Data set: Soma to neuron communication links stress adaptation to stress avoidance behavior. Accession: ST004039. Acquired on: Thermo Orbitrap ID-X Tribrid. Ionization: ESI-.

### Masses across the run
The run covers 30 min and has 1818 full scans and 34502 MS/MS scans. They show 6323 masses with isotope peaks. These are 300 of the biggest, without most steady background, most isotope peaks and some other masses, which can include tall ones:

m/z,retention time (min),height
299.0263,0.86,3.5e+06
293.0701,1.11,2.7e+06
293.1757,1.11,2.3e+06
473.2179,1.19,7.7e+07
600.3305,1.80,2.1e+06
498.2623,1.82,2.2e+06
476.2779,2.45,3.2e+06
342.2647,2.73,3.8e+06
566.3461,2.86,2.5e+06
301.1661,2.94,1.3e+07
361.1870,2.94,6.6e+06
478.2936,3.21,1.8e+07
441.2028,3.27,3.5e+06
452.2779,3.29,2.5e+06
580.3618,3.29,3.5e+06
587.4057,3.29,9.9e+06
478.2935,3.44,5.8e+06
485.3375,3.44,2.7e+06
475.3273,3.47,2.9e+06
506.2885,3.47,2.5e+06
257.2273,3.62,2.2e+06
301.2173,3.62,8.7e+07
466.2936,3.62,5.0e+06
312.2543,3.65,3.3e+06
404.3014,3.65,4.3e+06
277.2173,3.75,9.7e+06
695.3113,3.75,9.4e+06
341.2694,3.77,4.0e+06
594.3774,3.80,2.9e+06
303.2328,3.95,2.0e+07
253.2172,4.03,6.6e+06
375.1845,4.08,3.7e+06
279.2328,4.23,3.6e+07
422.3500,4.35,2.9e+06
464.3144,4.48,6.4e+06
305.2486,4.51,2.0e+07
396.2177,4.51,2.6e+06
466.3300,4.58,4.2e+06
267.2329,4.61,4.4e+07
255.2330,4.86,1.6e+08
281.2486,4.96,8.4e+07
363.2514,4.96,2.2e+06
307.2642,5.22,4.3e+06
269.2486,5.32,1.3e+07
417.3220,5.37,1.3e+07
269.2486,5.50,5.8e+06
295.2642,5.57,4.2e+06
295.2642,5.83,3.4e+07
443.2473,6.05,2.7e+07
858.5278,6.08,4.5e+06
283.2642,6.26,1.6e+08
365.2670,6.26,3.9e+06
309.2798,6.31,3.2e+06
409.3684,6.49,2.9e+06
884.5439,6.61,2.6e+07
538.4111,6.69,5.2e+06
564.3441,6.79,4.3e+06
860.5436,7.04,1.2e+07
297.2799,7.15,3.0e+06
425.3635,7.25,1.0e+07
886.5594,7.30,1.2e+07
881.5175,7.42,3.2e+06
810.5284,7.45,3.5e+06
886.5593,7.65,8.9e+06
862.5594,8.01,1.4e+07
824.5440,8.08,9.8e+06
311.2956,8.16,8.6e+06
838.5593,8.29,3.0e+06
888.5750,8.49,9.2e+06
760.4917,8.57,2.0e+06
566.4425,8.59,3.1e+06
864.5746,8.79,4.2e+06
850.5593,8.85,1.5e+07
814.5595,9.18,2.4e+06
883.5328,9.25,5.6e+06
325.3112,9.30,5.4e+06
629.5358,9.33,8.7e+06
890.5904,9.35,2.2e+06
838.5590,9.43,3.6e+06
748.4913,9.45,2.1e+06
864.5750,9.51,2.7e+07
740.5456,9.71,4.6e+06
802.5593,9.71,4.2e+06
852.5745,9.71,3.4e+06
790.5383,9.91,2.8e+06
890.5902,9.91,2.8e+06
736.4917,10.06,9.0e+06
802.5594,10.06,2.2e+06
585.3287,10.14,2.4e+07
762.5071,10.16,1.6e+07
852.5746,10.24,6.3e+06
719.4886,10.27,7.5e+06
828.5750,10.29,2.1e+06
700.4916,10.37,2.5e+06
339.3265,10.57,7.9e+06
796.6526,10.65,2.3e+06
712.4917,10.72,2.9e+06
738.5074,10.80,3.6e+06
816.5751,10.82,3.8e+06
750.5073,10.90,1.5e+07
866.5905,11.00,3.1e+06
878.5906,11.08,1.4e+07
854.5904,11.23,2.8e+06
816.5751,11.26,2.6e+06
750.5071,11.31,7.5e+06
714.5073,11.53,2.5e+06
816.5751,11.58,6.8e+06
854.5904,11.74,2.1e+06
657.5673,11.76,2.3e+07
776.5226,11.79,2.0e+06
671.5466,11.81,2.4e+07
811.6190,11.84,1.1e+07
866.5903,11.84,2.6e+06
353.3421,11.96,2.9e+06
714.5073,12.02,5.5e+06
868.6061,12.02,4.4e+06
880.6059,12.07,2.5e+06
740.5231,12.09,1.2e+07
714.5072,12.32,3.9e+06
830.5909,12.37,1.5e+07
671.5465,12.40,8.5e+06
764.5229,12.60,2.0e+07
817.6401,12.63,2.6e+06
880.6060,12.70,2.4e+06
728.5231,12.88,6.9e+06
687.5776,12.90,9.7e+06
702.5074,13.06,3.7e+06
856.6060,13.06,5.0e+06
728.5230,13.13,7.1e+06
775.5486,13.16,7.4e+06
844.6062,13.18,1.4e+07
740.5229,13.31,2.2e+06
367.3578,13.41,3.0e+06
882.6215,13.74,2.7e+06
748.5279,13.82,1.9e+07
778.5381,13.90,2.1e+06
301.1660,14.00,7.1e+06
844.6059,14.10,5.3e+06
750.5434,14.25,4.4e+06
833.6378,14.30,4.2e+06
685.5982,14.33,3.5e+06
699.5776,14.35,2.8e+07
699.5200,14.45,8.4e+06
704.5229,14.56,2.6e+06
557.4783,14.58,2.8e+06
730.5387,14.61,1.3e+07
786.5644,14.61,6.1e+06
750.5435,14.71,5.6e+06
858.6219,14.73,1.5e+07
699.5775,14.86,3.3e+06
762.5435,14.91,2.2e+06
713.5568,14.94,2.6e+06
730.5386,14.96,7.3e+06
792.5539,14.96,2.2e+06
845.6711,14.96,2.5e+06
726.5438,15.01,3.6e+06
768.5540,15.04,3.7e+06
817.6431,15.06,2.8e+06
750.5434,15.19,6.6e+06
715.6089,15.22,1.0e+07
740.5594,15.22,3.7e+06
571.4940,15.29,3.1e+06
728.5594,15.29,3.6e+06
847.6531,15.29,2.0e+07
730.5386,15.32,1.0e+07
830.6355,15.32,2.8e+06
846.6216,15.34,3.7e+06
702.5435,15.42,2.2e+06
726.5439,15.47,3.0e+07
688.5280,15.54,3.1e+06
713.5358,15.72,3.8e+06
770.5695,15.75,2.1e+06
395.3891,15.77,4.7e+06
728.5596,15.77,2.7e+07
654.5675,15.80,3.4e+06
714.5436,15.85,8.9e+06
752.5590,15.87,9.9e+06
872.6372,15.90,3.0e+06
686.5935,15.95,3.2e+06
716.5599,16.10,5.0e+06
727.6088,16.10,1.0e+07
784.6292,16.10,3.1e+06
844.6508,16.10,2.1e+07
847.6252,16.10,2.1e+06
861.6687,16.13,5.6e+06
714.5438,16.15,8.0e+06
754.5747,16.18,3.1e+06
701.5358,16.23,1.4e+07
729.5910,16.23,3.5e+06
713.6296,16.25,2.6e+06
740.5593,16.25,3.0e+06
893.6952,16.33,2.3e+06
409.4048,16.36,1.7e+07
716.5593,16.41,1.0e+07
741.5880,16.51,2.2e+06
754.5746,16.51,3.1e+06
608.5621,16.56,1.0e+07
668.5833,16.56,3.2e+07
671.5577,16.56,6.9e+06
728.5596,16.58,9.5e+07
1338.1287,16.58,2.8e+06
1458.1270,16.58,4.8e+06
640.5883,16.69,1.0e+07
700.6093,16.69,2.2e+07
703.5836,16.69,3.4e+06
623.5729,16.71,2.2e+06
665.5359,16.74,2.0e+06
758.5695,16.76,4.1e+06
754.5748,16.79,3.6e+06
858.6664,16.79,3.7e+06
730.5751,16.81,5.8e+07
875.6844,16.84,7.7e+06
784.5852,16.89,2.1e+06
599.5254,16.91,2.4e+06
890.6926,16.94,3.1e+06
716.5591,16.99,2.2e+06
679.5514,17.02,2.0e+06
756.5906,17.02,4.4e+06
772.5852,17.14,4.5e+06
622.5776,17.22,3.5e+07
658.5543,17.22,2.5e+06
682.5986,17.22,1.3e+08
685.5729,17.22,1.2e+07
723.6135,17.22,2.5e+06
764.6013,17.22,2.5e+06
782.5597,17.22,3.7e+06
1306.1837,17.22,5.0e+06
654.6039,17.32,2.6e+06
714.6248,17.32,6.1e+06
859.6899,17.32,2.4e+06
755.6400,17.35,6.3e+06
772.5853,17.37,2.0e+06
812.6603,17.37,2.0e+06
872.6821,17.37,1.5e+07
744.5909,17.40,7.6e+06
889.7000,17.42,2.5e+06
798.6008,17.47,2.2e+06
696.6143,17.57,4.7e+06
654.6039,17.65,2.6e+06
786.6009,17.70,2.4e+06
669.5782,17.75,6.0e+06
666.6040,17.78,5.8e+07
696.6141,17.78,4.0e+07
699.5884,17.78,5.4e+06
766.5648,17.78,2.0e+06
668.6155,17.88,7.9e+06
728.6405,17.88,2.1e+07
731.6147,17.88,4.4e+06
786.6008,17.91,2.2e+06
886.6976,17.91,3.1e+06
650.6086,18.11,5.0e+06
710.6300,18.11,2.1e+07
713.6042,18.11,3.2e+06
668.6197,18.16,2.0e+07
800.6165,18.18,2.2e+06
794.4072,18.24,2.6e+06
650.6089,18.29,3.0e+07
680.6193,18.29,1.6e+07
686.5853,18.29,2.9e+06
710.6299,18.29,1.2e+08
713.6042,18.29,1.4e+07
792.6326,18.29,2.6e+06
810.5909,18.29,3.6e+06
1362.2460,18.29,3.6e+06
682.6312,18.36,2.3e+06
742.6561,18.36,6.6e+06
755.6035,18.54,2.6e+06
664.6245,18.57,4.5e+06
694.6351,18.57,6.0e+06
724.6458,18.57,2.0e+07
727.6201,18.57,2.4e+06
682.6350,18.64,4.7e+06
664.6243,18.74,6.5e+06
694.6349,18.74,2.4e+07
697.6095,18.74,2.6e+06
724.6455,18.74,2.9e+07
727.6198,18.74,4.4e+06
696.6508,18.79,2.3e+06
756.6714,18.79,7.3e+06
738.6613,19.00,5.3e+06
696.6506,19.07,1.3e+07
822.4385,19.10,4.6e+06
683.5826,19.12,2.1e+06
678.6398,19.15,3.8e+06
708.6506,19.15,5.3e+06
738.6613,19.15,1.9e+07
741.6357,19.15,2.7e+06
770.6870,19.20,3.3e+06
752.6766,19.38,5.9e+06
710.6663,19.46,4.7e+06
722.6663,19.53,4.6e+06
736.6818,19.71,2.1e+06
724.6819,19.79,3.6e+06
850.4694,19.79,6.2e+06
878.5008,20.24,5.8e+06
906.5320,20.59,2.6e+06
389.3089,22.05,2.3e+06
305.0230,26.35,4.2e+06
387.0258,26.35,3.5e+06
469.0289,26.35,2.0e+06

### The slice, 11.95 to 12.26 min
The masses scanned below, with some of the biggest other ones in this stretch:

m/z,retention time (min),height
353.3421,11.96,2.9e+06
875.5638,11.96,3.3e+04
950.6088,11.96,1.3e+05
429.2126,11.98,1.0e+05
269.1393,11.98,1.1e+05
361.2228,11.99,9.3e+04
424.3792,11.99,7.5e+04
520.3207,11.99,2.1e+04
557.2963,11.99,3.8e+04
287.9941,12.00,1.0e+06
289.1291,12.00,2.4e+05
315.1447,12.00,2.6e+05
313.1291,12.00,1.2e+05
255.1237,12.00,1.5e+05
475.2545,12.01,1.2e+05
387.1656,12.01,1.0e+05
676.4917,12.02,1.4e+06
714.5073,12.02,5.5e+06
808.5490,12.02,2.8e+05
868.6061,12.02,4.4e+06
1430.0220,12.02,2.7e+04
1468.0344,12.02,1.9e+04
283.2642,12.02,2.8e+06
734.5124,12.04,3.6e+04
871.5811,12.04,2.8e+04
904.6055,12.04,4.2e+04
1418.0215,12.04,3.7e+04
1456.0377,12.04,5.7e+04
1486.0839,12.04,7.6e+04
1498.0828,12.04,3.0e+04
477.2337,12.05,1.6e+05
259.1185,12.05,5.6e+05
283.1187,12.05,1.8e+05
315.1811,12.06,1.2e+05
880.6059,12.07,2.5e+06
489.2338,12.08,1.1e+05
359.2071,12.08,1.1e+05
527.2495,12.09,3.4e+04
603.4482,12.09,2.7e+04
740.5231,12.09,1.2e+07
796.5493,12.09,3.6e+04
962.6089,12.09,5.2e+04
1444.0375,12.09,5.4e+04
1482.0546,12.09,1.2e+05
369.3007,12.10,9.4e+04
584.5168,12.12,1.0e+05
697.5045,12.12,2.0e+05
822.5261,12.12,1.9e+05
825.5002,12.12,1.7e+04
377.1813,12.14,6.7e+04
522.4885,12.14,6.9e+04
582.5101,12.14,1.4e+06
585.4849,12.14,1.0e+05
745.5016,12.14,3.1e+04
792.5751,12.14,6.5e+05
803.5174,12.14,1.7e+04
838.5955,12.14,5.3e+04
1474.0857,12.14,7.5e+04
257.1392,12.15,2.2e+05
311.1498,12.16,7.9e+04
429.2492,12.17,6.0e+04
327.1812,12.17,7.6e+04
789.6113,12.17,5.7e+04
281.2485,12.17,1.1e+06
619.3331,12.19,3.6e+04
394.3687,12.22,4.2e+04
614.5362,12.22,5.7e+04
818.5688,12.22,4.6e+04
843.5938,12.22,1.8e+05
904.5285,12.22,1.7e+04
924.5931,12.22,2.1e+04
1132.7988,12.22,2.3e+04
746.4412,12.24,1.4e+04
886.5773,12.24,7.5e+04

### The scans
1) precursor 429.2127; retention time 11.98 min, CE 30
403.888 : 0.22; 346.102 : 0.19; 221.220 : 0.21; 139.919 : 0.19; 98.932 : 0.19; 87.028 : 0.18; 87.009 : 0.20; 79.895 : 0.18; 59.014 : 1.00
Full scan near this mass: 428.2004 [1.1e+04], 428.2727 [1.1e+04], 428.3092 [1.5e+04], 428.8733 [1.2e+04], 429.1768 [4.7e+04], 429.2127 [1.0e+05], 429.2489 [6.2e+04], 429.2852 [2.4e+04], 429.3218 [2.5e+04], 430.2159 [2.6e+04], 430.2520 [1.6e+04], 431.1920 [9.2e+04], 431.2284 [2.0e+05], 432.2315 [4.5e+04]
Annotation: Tentative composition C21H33O9-. This scan alone may not settle the call. The spectrum may be mixed.

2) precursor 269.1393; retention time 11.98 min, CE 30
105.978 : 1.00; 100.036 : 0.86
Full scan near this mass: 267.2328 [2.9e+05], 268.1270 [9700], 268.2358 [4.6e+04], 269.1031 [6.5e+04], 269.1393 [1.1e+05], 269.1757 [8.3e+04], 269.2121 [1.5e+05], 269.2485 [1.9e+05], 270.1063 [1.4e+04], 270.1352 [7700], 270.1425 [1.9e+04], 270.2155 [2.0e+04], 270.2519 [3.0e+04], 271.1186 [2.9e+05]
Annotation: Tentative composition C14H21O5-. This scan alone may not settle the call. The spectrum may be mixed.

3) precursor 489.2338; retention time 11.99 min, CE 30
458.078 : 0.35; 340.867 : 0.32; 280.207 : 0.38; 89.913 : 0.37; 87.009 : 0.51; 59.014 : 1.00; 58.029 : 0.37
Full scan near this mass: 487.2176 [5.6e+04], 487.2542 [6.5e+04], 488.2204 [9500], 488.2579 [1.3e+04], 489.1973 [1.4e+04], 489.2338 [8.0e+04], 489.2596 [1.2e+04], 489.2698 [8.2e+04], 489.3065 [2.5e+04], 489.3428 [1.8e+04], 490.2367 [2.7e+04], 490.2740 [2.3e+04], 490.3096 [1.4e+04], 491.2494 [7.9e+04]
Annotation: Tentative composition C23H37O11-. This scan alone may not settle the call. The spectrum may be mixed.

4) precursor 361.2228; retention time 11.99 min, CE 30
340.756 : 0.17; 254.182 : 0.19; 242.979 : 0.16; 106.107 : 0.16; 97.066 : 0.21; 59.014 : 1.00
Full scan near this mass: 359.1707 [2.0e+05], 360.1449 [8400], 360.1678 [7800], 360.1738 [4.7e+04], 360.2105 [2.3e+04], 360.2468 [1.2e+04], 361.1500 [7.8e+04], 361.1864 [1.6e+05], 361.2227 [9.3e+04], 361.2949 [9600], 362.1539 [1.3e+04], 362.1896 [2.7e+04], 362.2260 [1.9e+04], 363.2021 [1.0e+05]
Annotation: Tentative composition C18H33O7-. Estimated probability 0.74. The spectrum may be mixed.
Peaks:
- 59.014: C2H3O2-
- 97.066: C6H9O-

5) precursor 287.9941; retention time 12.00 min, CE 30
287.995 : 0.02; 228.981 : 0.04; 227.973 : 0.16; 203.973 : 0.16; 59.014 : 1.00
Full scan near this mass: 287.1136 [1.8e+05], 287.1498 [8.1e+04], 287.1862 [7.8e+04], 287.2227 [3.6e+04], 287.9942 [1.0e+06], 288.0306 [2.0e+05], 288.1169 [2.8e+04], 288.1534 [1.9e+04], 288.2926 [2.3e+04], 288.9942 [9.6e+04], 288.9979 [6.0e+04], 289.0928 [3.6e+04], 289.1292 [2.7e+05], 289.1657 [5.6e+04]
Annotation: Candidate ion formulas, none certain: C8H8N3O5P2-, score 0.67; C6H11NO8PS-, score 0.21. If right, neutral C8H9N3O5P2, [M-H]-. Under C8H8N3O5P2-: assigned product ions: 227.973 C6H4N3O3P2-, 203.973 C4H4N3O3P2-, 59.014 C2H3O2-. Mass differences fit C2H4O2 to 227.973.

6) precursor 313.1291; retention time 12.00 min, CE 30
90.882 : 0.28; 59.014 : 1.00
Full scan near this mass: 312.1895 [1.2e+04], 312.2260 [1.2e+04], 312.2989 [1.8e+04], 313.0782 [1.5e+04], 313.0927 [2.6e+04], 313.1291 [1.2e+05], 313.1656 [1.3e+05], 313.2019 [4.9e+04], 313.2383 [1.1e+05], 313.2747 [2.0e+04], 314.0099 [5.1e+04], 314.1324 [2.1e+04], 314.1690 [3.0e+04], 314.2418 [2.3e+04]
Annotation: Tentative composition C15H21O7-. This scan alone may not settle the call. Estimated probability 0.88. The spectrum may be mixed.
Peaks:
- 59.014: C2H3O2-

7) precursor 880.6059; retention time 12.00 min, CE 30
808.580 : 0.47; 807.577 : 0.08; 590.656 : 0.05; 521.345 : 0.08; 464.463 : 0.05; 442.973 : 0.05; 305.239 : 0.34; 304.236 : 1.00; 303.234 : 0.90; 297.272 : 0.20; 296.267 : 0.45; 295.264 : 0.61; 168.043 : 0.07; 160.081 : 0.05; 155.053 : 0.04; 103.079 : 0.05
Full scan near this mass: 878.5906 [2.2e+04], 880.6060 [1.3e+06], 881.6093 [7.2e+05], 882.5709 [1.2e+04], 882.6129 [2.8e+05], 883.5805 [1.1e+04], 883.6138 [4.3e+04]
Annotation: C49H87NO10P-; most likely C47H84NO8P as [M+CH3COO]-. No structure assigned.

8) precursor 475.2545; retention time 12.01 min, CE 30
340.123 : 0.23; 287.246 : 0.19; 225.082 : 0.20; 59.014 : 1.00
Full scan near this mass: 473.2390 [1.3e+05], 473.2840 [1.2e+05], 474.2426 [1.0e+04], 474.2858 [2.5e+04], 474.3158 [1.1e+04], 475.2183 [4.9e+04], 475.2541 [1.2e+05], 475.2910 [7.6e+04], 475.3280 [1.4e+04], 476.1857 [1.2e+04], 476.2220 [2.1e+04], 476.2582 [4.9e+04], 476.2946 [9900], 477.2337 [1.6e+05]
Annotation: Tentative composition C23H39O10-. This scan alone may not settle the call. Estimated probability 0.87. The spectrum may be mixed.
Peaks:
- 59.014: C2H3O2-

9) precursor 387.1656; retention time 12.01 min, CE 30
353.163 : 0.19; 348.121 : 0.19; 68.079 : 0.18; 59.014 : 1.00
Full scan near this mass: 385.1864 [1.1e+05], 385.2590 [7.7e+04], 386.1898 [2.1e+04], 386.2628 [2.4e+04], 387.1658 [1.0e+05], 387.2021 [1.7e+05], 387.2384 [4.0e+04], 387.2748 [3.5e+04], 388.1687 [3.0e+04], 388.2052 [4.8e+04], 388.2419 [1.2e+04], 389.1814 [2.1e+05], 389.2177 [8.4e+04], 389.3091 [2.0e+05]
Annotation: Tentative composition C18H27O9-. Estimated probability 0.85. The spectrum may be mixed.
Peaks:
- 59.014: C2H3O2-

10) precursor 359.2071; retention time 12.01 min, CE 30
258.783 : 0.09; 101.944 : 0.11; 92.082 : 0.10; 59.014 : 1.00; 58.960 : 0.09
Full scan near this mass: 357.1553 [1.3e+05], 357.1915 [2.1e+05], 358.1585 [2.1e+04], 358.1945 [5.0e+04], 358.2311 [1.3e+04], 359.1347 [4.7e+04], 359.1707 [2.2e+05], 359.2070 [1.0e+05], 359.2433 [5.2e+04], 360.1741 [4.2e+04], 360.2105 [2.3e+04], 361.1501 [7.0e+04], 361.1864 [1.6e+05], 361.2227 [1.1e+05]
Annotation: Tentative composition C18H31O7-. Estimated probability 0.83. The spectrum may be mixed.
Peaks:
- 59.014: C2H3O2-

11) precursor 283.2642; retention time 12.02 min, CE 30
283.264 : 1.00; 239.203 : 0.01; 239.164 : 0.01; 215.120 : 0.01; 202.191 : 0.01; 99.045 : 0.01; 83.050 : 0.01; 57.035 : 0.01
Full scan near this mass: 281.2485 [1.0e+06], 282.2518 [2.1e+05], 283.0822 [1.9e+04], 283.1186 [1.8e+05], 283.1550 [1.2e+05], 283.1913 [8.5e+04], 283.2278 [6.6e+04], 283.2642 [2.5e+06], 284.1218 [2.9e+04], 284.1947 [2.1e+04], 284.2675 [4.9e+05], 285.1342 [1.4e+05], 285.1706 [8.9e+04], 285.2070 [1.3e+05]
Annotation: C18H35O2-; most likely C18H36O2 as [M-H]-. No structure assigned.

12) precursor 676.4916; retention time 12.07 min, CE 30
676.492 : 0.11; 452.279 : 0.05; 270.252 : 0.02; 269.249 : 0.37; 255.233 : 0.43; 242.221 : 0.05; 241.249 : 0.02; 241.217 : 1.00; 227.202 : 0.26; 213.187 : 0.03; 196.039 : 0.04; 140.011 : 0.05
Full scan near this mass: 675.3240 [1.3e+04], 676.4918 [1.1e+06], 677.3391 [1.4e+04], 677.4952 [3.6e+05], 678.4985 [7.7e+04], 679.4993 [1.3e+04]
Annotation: phosphatidylethanolamine; PE 31:0; C36H72NO8P; [M-H]-. Only the total of carbons and double bonds is known.
Peaks:
- 140.011: C2H7NO4P-
- 227.202: C14H27O2-
- 241.217: C15H29O2-
- 255.233: C16H31O2-
- 269.249: C17H33O2-
- 452.279: C21H43NO7P-
- 676.492: precursor

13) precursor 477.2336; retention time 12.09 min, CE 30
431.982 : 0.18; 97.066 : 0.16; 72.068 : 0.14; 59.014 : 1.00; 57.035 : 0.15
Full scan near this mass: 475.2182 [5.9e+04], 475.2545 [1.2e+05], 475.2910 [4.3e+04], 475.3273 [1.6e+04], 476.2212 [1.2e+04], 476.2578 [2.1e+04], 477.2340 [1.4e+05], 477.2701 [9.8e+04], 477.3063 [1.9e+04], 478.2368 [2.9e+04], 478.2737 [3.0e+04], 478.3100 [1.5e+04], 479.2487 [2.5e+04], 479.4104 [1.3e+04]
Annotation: The ion is C22H37O11-. Estimated probability 0.94.
Peaks:
- 57.035: C3H5O-
- 59.014: C2H3O2-
- 97.066: C6H9O-

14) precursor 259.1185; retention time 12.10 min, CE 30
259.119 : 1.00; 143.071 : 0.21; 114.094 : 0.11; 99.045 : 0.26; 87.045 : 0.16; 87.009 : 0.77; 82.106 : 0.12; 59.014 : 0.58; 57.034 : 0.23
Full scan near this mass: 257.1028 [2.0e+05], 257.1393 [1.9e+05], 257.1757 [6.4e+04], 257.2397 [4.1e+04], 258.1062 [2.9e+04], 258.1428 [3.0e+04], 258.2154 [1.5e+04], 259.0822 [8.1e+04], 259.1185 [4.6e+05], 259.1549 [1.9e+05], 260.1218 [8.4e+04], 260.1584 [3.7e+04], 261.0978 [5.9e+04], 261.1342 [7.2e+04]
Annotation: The ion is C12H19O6-. Estimated probability 1.00.
Peaks:
- 57.034: C3H5O-
- 59.014: C2H3O2-
- 87.009: C3H3O3-
- 87.045: C4H7O2-
- 99.045: C5H7O2-
- 143.071: C7H11O3-
- 259.119: precursor

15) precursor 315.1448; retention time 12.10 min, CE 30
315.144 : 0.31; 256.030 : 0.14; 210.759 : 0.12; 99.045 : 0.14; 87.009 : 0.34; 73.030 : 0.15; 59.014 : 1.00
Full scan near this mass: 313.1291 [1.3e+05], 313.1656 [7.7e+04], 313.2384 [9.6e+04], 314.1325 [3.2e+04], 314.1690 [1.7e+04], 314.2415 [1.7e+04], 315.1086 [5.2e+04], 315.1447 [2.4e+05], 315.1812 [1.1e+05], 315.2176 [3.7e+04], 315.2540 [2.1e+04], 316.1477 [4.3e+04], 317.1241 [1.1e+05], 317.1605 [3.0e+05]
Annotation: Tentative composition C15H23O7-. Estimated probability 0.86.
Peaks:
- 59.014: C2H3O2-
- 73.030: C3H5O2-
- 87.009: C3H3O3-
- 99.045: C5H7O2-
- 315.144: precursor

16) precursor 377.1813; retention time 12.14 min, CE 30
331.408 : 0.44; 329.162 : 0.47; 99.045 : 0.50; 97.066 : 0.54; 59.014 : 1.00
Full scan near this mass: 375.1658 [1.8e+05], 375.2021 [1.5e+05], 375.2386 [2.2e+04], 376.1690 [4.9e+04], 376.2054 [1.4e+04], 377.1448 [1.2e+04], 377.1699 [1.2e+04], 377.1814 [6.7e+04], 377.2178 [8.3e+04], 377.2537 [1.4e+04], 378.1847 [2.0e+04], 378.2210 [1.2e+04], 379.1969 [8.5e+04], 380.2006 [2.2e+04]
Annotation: Tentative composition C17H29O9-. Estimated probability 0.72. The spectrum may be mixed.
Peaks:
- 59.014: C2H3O2-
- 97.066: C6H9O-
- 99.045: C5H7O2-

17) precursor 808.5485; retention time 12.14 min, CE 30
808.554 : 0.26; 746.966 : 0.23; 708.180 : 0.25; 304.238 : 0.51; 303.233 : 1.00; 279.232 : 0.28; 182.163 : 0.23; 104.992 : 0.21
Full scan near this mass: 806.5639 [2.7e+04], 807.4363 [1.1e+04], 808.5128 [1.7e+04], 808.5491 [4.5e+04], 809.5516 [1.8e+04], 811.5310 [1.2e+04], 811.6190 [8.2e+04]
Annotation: Tentative composition C45H79NO9P-. This scan alone may not settle the call.

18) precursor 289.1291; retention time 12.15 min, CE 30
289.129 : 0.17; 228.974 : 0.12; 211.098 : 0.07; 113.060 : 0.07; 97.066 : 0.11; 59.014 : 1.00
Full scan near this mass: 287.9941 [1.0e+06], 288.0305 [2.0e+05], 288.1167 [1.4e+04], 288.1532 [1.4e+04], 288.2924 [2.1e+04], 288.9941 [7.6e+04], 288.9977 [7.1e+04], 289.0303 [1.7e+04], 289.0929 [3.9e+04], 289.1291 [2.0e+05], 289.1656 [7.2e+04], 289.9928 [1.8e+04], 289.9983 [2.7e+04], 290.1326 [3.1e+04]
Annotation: Tentative composition C13H21O7-. Estimated probability 0.80. The spectrum may be mixed.
Peaks:
- 59.014: C2H3O2-
- 97.066: C6H9O-
- 113.060: C6H9O2-
- 211.098: C11H15O4- loss of C2H6O3
- 289.129: precursor

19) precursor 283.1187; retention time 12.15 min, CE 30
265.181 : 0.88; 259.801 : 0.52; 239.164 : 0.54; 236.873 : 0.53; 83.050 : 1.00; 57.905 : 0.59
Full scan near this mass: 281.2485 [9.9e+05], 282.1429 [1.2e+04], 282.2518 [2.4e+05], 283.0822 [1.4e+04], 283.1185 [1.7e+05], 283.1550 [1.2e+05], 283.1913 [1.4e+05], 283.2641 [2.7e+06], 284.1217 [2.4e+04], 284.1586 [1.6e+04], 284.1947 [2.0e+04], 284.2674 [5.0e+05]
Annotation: Tentative composition C14H19O6-. This scan alone may not settle the call. The spectrum may be mixed.

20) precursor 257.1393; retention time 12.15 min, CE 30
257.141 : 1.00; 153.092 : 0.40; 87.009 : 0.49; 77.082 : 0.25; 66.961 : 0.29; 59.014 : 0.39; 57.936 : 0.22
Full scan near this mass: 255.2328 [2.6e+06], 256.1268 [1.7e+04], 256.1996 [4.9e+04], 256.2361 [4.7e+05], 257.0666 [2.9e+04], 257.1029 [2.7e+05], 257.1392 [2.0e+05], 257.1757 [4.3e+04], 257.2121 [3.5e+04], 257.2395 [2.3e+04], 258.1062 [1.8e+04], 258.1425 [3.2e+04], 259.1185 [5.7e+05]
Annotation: Tentative composition C13H21O5-. Estimated probability 0.65. The spectrum may be mixed.
Peaks:
- 59.014: C2H3O2-
- 87.009: C3H3O3-
- 153.092: C9H13O2-
- 257.141: precursor

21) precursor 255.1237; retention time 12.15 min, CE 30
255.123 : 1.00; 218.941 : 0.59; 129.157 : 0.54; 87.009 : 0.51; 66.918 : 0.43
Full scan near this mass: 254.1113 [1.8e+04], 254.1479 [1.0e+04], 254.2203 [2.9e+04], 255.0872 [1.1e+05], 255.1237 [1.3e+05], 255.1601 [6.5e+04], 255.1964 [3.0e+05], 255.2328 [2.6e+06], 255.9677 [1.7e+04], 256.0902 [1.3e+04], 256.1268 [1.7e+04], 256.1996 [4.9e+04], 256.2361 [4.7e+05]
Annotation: The ion is C13H19O5-. This scan alone may not settle the call. The spectrum may be mixed.

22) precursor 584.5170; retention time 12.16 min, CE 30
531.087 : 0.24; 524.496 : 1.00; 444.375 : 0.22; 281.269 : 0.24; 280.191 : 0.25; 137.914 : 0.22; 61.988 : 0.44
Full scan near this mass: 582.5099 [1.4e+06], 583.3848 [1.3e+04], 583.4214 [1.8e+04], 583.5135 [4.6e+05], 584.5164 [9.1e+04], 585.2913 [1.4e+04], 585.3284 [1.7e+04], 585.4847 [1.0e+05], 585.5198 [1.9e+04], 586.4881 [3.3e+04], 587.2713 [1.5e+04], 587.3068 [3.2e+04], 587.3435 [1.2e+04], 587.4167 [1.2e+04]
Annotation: Candidate ion formulas, none certain: C35H71NO3P-, score 0.12. Mass differences fit C2H4O2 to 524.496.

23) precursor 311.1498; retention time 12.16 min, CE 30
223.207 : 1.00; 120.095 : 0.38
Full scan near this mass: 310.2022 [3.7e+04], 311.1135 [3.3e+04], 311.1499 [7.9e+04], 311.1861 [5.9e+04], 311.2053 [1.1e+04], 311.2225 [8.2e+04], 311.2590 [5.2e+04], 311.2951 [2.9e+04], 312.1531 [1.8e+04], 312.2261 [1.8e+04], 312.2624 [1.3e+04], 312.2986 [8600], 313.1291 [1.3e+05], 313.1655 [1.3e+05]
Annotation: Tentative composition C16H23O6-. Another ion of the same compound would help confirm this. The spectrum may be mixed.

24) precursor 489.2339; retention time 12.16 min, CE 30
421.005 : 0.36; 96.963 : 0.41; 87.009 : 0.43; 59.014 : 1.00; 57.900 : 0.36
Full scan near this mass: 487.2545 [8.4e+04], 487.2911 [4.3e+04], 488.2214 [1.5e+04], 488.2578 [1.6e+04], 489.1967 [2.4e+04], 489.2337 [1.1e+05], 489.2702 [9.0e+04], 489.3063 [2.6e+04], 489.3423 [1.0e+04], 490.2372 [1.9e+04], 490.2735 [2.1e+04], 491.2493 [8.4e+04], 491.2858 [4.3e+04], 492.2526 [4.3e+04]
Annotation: Tentative composition C23H37O11-. This scan alone may not settle the call. Estimated probability 0.70. The spectrum may be mixed.
Peaks:
- 59.014: C2H3O2-
- 87.009: C3H3O3-

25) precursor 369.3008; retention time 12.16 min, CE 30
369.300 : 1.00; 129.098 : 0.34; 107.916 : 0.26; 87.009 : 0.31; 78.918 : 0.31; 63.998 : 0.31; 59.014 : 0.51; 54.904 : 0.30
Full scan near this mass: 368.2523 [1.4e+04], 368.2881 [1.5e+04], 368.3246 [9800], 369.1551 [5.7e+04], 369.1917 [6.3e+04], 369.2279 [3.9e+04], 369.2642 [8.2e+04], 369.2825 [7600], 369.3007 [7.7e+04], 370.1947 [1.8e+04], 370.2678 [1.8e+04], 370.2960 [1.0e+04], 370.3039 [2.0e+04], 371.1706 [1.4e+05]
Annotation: Tentative composition C22H41O4-. The spectrum may be mixed.

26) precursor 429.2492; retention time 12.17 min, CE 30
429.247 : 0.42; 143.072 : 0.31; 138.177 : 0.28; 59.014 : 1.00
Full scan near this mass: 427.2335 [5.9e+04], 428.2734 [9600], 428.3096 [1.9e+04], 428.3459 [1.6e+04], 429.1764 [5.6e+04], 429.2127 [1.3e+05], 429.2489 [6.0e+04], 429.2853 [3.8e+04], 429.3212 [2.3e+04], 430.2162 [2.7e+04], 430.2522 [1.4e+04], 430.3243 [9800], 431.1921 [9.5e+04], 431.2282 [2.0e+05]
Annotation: Tentative composition C22H37O8-. Estimated probability 0.85. The spectrum may be mixed.
Peaks:
- 59.014: C2H3O2-
- 143.072: C7H11O3-
- 429.247: precursor

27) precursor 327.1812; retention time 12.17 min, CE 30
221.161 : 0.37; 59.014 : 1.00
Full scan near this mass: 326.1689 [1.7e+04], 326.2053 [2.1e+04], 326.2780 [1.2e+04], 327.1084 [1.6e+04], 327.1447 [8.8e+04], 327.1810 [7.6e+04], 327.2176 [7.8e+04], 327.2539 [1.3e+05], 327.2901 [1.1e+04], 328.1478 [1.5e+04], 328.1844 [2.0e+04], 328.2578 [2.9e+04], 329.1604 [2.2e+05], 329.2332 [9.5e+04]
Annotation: The ion is C17H27O6-. This scan alone may not settle the call. Estimated probability 0.96. The spectrum may be mixed.
Peaks:
- 59.014: C2H3O2-

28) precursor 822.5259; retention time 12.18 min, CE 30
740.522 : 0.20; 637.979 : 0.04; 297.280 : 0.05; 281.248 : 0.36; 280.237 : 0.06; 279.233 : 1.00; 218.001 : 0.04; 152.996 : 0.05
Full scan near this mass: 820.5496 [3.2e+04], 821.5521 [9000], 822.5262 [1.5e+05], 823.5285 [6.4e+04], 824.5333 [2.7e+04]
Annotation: Tentative composition C43H78NNaO10P-. Another ion of the same compound would help confirm this. Estimated probability 0.83.
Peaks:
- 279.233: C18H31O2-
- 281.248: C18H33O2-
- 297.280: C19H37O2-

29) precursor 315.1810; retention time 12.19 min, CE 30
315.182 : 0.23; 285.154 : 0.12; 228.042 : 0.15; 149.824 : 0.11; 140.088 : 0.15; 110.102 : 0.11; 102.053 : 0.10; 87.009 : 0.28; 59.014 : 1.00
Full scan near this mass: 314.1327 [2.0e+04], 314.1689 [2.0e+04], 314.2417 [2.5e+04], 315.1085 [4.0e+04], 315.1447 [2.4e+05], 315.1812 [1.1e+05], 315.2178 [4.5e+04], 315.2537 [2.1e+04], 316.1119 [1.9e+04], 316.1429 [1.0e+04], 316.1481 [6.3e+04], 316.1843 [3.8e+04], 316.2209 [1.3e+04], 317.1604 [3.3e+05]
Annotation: Tentative composition C16H27O6-. Estimated probability 0.78. The spectrum may be mixed.
Peaks:
- 59.014: C2H3O2-
- 87.009: C3H3O3-
- 315.182: precursor

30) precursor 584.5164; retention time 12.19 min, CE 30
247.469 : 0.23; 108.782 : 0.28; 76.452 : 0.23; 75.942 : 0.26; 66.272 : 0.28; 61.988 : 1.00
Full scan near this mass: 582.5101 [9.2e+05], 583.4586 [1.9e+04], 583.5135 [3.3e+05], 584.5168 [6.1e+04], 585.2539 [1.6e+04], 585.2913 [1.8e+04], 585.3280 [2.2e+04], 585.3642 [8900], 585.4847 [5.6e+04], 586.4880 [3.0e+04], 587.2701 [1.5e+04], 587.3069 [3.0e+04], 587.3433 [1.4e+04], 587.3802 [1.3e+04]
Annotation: Tentative composition C35H68NO5-. The selected precursor is its M+2 isotope peak.

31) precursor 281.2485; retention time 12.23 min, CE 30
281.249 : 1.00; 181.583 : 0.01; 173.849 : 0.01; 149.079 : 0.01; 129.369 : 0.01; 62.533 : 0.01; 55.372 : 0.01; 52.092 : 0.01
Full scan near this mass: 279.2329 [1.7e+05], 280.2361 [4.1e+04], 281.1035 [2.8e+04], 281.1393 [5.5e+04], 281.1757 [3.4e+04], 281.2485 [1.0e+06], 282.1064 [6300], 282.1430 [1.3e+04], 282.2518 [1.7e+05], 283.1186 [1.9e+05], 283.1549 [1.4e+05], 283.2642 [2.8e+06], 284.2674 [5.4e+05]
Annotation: The ion is C18H33O2-. Possibly formed in the source.

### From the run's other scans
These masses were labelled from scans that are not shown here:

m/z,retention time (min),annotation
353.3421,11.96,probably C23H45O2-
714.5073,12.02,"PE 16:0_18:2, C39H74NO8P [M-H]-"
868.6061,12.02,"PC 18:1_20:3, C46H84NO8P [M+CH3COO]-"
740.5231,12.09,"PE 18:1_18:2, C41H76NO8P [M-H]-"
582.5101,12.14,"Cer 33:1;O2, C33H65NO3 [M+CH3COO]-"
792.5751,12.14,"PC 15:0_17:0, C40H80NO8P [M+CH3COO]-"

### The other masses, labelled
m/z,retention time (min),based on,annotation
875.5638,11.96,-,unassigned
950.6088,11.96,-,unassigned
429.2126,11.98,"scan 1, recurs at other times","tentatively C21H33O9- (the spectrum may be mixed) (perhaps background, or a peak's tail)"
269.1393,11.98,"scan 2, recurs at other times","tentatively C14H21O5- (the spectrum may be mixed) (perhaps background, or a peak's tail)"
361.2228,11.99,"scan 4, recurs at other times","tentatively C18H33O7- (the spectrum may be mixed) (perhaps background, or a peak's tail)"
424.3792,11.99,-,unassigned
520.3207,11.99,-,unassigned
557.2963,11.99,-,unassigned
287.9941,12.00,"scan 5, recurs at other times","unassigned (perhaps background, or a peak's tail)"
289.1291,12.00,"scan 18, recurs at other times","tentatively C13H21O7- (the spectrum may be mixed) (perhaps background, or a peak's tail)"
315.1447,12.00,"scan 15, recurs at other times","tentatively C15H23O7- (perhaps background, or a peak's tail)"
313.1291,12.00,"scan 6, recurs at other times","tentatively C15H21O7- (the spectrum may be mixed) (perhaps background, or a peak's tail)"
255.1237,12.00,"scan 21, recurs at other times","probably C13H19O5- (the spectrum may be mixed) (perhaps background, or a peak's tail)"
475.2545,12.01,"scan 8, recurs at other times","tentatively C23H39O10- (the spectrum may be mixed) (perhaps background, or a peak's tail)"
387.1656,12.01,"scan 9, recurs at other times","tentatively C18H27O9- (the spectrum may be mixed) (perhaps background, or a peak's tail)"
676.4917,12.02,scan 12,"PE 31:0, C36H72NO8P [M-H]-"
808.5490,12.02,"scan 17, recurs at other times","tentatively C45H79NO9P- (perhaps background, or a peak's tail)"
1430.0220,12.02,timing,probably [2M-H]- of the molecule that gives 714.5073 (PE 16:0_18:2)
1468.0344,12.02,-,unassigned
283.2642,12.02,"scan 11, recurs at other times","probably C18H36O2 [M-H]- (perhaps background, or a peak's tail)"
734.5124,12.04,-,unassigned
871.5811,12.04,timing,probably [M+NO3]- of the molecule that gives 868.6061 (PC 18:1_20:3)
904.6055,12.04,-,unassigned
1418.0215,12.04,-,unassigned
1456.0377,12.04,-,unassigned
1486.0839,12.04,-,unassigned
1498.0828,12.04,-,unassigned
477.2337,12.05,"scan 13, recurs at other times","C22H37O11- (perhaps background, or a peak's tail)"
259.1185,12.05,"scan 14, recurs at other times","C12H19O6- (perhaps background, or a peak's tail)"
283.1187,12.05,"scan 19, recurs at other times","tentatively C14H19O6- (the spectrum may be mixed) (perhaps background, or a peak's tail)"
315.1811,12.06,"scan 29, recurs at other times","tentatively C16H27O6- (the spectrum may be mixed) (perhaps background, or a peak's tail)"
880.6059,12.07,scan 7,probably C47H84NO8P [M+CH3COO]-
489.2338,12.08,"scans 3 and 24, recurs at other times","tentatively C23H37O11- (the spectrum may be mixed) (perhaps background, or a peak's tail)"
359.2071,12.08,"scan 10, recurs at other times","tentatively C18H31O7- (the spectrum may be mixed) (perhaps background, or a peak's tail)"
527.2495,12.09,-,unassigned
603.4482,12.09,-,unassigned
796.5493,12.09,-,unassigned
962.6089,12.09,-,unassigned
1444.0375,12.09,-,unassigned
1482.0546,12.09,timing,probably [2M-H]- of the molecule that gives 740.5231 (PE 18:1_18:2)
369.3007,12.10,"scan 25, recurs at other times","tentatively C22H41O4- (the spectrum may be mixed) (perhaps background, or a peak's tail)"
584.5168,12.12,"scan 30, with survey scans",probably an isotope peak of 582.5101
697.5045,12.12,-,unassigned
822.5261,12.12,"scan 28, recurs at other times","tentatively C43H78NNaO10P- (perhaps background, or a peak's tail)"
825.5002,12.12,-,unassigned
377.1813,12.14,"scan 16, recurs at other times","tentatively C17H29O9- (the spectrum may be mixed) (perhaps background, or a peak's tail)"
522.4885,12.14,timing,probably [M-H]- of the molecule that gives 582.5101 (Cer 33:1;O2)
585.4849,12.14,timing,probably [M+NO3]- of the molecule that gives 582.5101 (Cer 33:1;O2)
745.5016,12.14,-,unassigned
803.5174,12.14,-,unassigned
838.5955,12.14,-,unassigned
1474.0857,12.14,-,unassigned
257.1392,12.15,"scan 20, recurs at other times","tentatively C13H21O5- (the spectrum may be mixed) (perhaps background, or a peak's tail)"
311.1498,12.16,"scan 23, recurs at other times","tentatively C16H23O6- (the spectrum may be mixed) (perhaps background, or a peak's tail)"
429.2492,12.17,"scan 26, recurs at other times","tentatively C22H37O8- (the spectrum may be mixed) (perhaps background, or a peak's tail)"
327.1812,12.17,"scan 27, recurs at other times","probably C17H27O6- (the spectrum may be mixed) (perhaps background, or a peak's tail)"
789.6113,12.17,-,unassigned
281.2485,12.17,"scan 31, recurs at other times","probably C18H33O2- (perhaps background, or a peak's tail)"
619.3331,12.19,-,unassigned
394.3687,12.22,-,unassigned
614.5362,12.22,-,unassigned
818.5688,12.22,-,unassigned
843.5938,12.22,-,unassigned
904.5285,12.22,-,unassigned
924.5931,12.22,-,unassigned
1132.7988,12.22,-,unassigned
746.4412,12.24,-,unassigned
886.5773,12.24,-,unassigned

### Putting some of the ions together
- At 12.02 min, 2 masses probably come from one molecule, PE 16:0_18:2 (C39H74NO8P): 714.5073 [M-H]- and 1430.0220 [2M-H]-.
- At 12.02 min, 2 masses probably come from one molecule, PC 18:1_20:3 (C46H84NO8P): 868.6061 [M+CH3COO]- and 871.5811 [M+NO3]-.
- At 12.09 min, 2 masses probably come from one molecule, PE 18:1_18:2 (C41H76NO8P): 740.5231 [M-H]- and 1482.0546 [2M-H]-.
- At 12.14 min, 3 masses probably come from one molecule, Cer 33:1;O2 (C33H65NO3): 582.5101 [M+CH3COO]-, 522.4885 [M-H]- and 585.4849 [M+NO3]-.